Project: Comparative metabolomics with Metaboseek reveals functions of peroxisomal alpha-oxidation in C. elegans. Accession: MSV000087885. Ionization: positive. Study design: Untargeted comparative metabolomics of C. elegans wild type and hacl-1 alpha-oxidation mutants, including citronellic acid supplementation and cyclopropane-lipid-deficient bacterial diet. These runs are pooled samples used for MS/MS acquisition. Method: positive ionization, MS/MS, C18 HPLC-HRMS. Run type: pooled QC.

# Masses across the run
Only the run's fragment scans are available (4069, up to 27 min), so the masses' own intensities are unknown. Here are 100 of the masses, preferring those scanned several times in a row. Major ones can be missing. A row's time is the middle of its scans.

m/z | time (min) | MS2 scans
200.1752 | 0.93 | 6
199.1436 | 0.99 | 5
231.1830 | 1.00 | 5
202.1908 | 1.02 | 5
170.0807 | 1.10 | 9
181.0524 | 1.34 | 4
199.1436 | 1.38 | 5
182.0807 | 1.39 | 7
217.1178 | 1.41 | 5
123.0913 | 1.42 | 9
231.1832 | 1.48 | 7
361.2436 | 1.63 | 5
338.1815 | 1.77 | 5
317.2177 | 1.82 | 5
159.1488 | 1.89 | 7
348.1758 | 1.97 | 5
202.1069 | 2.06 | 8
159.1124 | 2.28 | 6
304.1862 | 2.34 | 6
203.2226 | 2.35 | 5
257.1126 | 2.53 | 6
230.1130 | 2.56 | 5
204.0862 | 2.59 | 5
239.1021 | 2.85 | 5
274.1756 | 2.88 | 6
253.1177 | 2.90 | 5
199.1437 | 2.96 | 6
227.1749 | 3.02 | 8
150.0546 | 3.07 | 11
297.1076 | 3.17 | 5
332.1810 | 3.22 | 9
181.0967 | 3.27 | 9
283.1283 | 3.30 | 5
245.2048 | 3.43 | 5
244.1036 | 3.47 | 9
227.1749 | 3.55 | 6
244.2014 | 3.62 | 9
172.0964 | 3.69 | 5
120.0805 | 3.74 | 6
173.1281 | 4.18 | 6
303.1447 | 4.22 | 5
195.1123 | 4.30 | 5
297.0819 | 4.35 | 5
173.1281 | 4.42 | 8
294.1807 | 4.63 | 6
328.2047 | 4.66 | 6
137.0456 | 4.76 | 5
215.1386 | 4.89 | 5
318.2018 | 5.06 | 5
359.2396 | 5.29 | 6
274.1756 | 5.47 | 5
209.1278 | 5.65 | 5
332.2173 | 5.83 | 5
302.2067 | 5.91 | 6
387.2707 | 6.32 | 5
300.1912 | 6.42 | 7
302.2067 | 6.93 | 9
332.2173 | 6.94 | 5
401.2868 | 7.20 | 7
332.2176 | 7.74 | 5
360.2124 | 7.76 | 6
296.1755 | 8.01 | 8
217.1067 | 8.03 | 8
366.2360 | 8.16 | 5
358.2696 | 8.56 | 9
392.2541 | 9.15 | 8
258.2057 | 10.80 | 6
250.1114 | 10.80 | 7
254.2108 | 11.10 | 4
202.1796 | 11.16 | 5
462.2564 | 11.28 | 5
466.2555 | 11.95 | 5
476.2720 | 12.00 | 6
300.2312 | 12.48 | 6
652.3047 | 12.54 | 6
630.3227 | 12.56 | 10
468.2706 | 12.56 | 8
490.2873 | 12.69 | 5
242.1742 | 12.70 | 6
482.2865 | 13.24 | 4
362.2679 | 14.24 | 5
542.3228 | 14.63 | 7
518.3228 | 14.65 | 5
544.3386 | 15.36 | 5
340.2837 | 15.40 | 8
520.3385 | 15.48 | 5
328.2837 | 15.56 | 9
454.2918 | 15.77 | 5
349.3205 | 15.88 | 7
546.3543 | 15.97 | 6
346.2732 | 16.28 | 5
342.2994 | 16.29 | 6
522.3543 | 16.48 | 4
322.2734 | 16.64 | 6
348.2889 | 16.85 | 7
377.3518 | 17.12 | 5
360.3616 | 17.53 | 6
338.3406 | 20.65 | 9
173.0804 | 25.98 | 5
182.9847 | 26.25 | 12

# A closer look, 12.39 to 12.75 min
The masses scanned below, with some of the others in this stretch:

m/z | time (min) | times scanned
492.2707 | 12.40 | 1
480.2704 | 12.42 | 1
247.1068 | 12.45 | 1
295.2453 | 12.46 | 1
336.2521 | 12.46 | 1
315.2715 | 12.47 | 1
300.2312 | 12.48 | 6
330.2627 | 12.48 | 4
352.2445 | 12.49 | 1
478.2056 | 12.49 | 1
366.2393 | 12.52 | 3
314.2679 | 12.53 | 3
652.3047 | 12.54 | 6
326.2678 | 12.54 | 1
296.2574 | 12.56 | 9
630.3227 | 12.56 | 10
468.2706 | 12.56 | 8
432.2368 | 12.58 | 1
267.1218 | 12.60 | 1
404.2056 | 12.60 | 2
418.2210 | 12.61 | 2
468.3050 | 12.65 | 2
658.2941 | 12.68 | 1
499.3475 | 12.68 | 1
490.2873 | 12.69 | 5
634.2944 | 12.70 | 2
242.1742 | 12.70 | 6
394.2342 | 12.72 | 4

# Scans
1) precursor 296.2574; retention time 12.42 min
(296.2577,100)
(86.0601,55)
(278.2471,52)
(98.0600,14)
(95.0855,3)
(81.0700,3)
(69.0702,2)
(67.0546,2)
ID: Composition C18H34NO2+; not identified further.
Peak assignments:
- 69.0702 C5H9+
- 81.0700 C6H9+
- 86.0601 C4H8NO+
- 95.0855 C7H11+
- 98.0600 C5H8NO+
- 278.2471 C18H32NO+ (loss of H2O)
- 296.2577 precursor

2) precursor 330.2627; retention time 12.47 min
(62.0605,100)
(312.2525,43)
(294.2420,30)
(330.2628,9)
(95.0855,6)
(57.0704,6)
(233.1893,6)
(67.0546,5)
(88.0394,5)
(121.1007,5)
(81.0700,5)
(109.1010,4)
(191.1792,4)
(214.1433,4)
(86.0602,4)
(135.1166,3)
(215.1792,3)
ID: Tentatively the lipid NAE 16:1;O2 (C18H35NO4, [M+H]+).
Peak assignments:
- 57.0704 C4H9+
- 62.0605 C2H8NO+
- 67.0546 C5H7+
- 81.0700 C6H9+
- 88.0394 C3H6NO2+
- 95.0855 C7H11+
- 109.1010 C8H13+
- 121.1007 C9H13+
- 233.1893 C16H25O+
- 294.2420 C18H32NO2+ (loss of 2 H2O)
- 312.2525 C18H34NO3+ (loss of H2O)
- 330.2628 precursor

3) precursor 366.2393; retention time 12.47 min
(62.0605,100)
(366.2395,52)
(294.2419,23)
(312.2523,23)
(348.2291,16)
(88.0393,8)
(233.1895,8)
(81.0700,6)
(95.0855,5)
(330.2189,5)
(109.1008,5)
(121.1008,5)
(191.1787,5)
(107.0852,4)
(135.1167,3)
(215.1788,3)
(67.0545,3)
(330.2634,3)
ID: Mass differences fit H2O to 348.2291. Fragments with one fitting formula: 121.1008 C9H13+, 109.1008 C8H13+, 95.0855 C7H11+, 88.0393 C3H6NO2+, 81.0700 C6H9+. No confident formula. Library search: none.

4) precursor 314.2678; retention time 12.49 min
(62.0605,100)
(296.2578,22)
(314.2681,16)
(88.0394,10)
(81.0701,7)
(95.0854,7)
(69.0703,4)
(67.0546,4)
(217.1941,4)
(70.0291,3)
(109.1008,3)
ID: Likely formula C18H35NO3 ([M+H]+, ion C18H36NO3+). Class: Organonitrogen compounds.
Peak assignments:
- 62.0605 C2H8NO+
- 81.0701 C6H9+
- 88.0394 C3H6NO2+
- 95.0854 C7H11+
- 296.2578 C18H34NO2+ (loss of H2O)
- 314.2681 precursor

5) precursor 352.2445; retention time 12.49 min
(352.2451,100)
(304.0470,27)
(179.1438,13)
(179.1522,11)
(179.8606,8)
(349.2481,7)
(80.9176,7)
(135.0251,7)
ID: Composition C18H35NNaO4+; not identified further. Another ion of the same compound would help confirm this.

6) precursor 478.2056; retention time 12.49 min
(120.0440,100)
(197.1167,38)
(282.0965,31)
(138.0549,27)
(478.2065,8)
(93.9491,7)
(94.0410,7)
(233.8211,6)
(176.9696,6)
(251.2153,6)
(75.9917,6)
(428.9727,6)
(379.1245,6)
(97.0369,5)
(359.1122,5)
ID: Ranked ion formulas (unconfirmed): C24H32NO9+ 0.51. The first would be C24H28O9 as [M+NH4]+. If C24H32NO9+: peaks explained: 359.1122 C19H19O7+, 282.0965 C13H16NO6+, 197.1167 C11H17O3+. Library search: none.

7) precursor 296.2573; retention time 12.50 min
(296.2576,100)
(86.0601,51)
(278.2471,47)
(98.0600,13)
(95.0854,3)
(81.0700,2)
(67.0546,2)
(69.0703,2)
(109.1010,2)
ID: Composition C18H34NO2+; not identified further.
Peak assignments:
- 81.0700 C6H9+
- 86.0601 C4H8NO+
- 95.0854 C7H11+
- 98.0600 C5H8NO+
- 278.2471 C18H32NO+ (loss of H2O)
- 296.2576 precursor

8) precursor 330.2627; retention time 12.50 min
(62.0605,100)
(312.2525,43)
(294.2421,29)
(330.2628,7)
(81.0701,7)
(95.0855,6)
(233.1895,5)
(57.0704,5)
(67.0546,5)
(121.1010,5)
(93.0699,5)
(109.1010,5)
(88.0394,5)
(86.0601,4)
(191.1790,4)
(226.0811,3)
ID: Likely formula C18H35NO4 ([M+H]+, ion C18H36NO4+).
Chance of each structure for C18H35NO4 [M+H]+:
- O=C(O)CCCCCCCCCCCCCCC(=O)NCCO (in silico), p=0.14
- other, p=0.86
Peak assignments:
- 57.0704 C4H9+
- 62.0605 C2H8NO+
- 67.0546 C5H7+
- 81.0701 C6H9+
- 86.0601 C4H8NO+
- 88.0394 C3H6NO2+
- 93.0699 C7H9+
- 95.0855 C7H11+
- 109.1010 C8H13+
- 121.1010 C9H13+
- 233.1895 C16H25O+
- 294.2421 C18H32NO2+ (loss of 2 H2O)
- 312.2525 C18H34NO3+ (loss of H2O)
- 330.2628 precursor

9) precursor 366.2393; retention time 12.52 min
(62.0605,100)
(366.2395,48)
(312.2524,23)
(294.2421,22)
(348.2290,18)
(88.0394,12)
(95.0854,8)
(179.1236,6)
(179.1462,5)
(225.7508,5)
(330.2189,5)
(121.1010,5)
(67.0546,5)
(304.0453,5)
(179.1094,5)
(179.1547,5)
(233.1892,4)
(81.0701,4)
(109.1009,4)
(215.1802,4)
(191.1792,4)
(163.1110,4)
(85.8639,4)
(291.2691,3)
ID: Mass differences fit H2O to 348.2290. Fragments with one fitting formula: 95.0854 C7H11+, 88.0394 C3H6NO2+. No confident formula. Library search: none.

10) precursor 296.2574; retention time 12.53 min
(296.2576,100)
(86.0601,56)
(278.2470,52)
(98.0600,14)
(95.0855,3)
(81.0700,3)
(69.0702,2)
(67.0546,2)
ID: Composition C18H34NO2+; not identified further.
Peak assignments:
- 81.0700 C6H9+
- 86.0601 C4H8NO+
- 95.0855 C7H11+
- 98.0600 C5H8NO+
- 278.2470 C18H32NO+ (loss of H2O)
- 296.2576 precursor

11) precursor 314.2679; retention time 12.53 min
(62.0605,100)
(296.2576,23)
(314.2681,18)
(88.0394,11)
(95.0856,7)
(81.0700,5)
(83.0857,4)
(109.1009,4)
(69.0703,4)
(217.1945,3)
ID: Likely formula C18H35NO3 ([M+H]+, ion C18H36NO3+). Class: Organonitrogen compounds.
Peak assignments:
- 62.0605 C2H8NO+
- 81.0700 C6H9+
- 88.0394 C3H6NO2+
- 95.0856 C7H11+
- 296.2576 C18H34NO2+ (loss of H2O)
- 314.2681 precursor

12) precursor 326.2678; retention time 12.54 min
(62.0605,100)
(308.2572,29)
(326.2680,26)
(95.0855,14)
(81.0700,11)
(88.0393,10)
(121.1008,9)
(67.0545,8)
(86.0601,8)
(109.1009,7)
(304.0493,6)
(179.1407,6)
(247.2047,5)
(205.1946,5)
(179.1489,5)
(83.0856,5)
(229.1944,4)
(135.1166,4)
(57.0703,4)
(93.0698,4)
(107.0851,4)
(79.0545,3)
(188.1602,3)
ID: Tentatively the lipid NAE 17:2;O (C19H35NO3, [M+H]+).
Peak assignments:
- 62.0605 C2H8NO+
- 67.0545 C5H7+
- 81.0700 C6H9+
- 83.0856 C6H11+
- 86.0601 C4H8NO+
- 88.0393 C3H6NO2+
- 95.0855 C7H11+
- 109.1009 C8H13+
- 121.1008 C9H13+
- 135.1166 C10H15+
- 205.1946 C15H25+
- 229.1944 C17H25+
- 247.2047 C17H27O+
- 308.2572 C19H34NO2+ (loss of H2O)
- 326.2680 precursor

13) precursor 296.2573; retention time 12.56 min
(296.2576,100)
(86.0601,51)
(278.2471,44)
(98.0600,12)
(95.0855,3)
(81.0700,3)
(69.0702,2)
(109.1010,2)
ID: Composition C18H34NO2+; not identified further.
Peak assignments:
- 81.0700 C6H9+
- 86.0601 C4H8NO+
- 95.0855 C7H11+
- 98.0600 C5H8NO+
- 278.2471 C18H32NO+ (loss of H2O)
- 296.2576 precursor

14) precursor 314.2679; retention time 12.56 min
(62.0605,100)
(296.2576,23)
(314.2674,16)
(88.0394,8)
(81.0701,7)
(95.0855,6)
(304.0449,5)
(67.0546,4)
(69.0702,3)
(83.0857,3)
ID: Likely formula C18H35NO3 ([M+H]+, ion C18H36NO3+). Class: Organonitrogen compounds.
Peak assignments:
- 62.0605 C2H8NO+
- 67.0546 C5H7+
- 81.0701 C6H9+
- 88.0394 C3H6NO2+
- 95.0855 C7H11+
- 296.2576 C18H34NO2+ (loss of H2O)
- 314.2674 precursor

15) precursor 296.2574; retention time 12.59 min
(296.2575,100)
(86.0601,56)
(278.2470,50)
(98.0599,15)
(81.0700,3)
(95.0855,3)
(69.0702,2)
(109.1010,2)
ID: Composition C18H34NO2+; not identified further.
Peak assignments:
- 81.0700 C6H9+
- 86.0601 C4H8NO+
- 95.0855 C7H11+
- 98.0599 C5H8NO+
- 278.2470 C18H32NO+ (loss of H2O)
- 296.2575 precursor

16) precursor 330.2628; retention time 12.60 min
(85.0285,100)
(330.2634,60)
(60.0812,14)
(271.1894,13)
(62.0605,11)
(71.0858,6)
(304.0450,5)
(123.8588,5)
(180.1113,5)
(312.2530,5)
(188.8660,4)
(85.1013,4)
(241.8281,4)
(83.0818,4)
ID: Level 3: CAR 11:0 | C18H35NO4 | [M+H]+.
Peak assignments:
- 60.0812 C3H10N+
- 62.0605 C2H8NO+
- 71.0858 C5H11+
- 85.0285 C4H5O2+
- 85.1013 C6H13+
- 271.1894 C15H27O4+ (loss of C3H9N)
- 312.2530 C18H34NO3+ (loss of H2O)
- 330.2634 precursor

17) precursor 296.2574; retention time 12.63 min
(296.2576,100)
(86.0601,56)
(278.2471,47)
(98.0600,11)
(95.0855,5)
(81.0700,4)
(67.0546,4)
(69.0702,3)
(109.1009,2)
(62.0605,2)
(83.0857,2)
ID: Composition C18H34NO2+; not identified further.
Peak assignments:
- 67.0546 C5H7+
- 69.0702 C5H9+
- 81.0700 C6H9+
- 86.0601 C4H8NO+
- 95.0855 C7H11+
- 98.0600 C5H8NO+
- 109.1009 C8H13+
- 278.2471 C18H32NO+ (loss of H2O)
- 296.2576 precursor

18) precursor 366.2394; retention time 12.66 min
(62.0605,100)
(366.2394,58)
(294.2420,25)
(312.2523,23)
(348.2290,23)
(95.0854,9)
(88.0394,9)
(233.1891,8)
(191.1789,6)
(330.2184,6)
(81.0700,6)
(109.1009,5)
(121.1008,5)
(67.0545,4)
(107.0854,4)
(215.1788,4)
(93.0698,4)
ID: Composition C22H33NNaO2+; not identified further. Another ion of the same compound would help confirm this.
Peak assignments:
- 62.0605 C2H8NO+
- 67.0545 C5H7+
- 81.0700 C6H9+
- 88.0394 C3H6NO2+
- 95.0854 C7H11+
- 107.0854 C8H11+
- 109.1009 C8H13+
- 121.1008 C9H13+
- 191.1789 C14H23+
- 233.1891 C16H25O+
- 294.2420 C18H32NO2+ (loss of C4HNa)
- 348.2290 C22H31NNaO+ (loss of H2O)
- 366.2394 precursor

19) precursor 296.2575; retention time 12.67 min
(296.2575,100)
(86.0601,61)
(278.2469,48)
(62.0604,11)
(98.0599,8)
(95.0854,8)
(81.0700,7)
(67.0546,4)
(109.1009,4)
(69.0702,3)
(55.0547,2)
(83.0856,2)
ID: Composition C18H34NO2+; not identified further.
Peak assignments:
- 62.0604 C2H8NO+
- 67.0546 C5H7+
- 69.0702 C5H9+
- 81.0700 C6H9+
- 86.0601 C4H8NO+
- 95.0854 C7H11+
- 98.0599 C5H8NO+
- 109.1009 C8H13+
- 278.2469 C18H32NO+ (loss of H2O)
- 296.2575 precursor

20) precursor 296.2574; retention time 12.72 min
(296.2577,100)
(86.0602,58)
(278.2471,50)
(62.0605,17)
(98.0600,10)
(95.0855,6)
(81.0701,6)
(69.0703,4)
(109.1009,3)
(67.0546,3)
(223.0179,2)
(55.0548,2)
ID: Composition C18H34NO2+; not identified further.
Peak assignments:
- 62.0605 C2H8NO+
- 67.0546 C5H7+
- 69.0703 C5H9+
- 81.0701 C6H9+
- 86.0602 C4H8NO+
- 95.0855 C7H11+
- 98.0600 C5H8NO+
- 109.1009 C8H13+
- 278.2471 C18H32NO+ (loss of H2O)
- 296.2577 precursor

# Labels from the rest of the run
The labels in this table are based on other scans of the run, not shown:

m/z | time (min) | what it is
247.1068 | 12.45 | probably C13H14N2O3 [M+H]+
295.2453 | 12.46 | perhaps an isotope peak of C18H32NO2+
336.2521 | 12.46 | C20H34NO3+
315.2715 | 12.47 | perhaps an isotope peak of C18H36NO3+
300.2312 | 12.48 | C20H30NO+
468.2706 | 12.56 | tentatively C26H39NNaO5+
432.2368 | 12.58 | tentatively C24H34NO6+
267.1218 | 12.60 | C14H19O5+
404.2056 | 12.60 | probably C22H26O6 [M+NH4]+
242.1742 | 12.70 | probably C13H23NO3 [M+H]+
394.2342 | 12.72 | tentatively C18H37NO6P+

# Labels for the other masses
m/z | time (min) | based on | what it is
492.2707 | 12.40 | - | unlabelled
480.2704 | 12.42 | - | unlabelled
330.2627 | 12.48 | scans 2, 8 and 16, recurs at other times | CAR 11:0, C18H35NO4 [M+H]+ (perhaps background, or a peak's tail)
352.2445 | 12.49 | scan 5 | probably C18H35NNaO4+
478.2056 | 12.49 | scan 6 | unlabelled
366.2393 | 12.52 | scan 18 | probably C22H33NNaO2+
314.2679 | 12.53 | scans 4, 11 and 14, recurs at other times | probably C18H35NO3 [M+H]+ (perhaps background, or a peak's tail)
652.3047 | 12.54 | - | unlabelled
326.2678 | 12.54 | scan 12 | tentatively NAE 17:2;O, C19H35NO3 [M+H]+
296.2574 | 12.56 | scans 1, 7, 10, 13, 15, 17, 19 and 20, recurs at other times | C18H34NO2+ (perhaps background, or a peak's tail)
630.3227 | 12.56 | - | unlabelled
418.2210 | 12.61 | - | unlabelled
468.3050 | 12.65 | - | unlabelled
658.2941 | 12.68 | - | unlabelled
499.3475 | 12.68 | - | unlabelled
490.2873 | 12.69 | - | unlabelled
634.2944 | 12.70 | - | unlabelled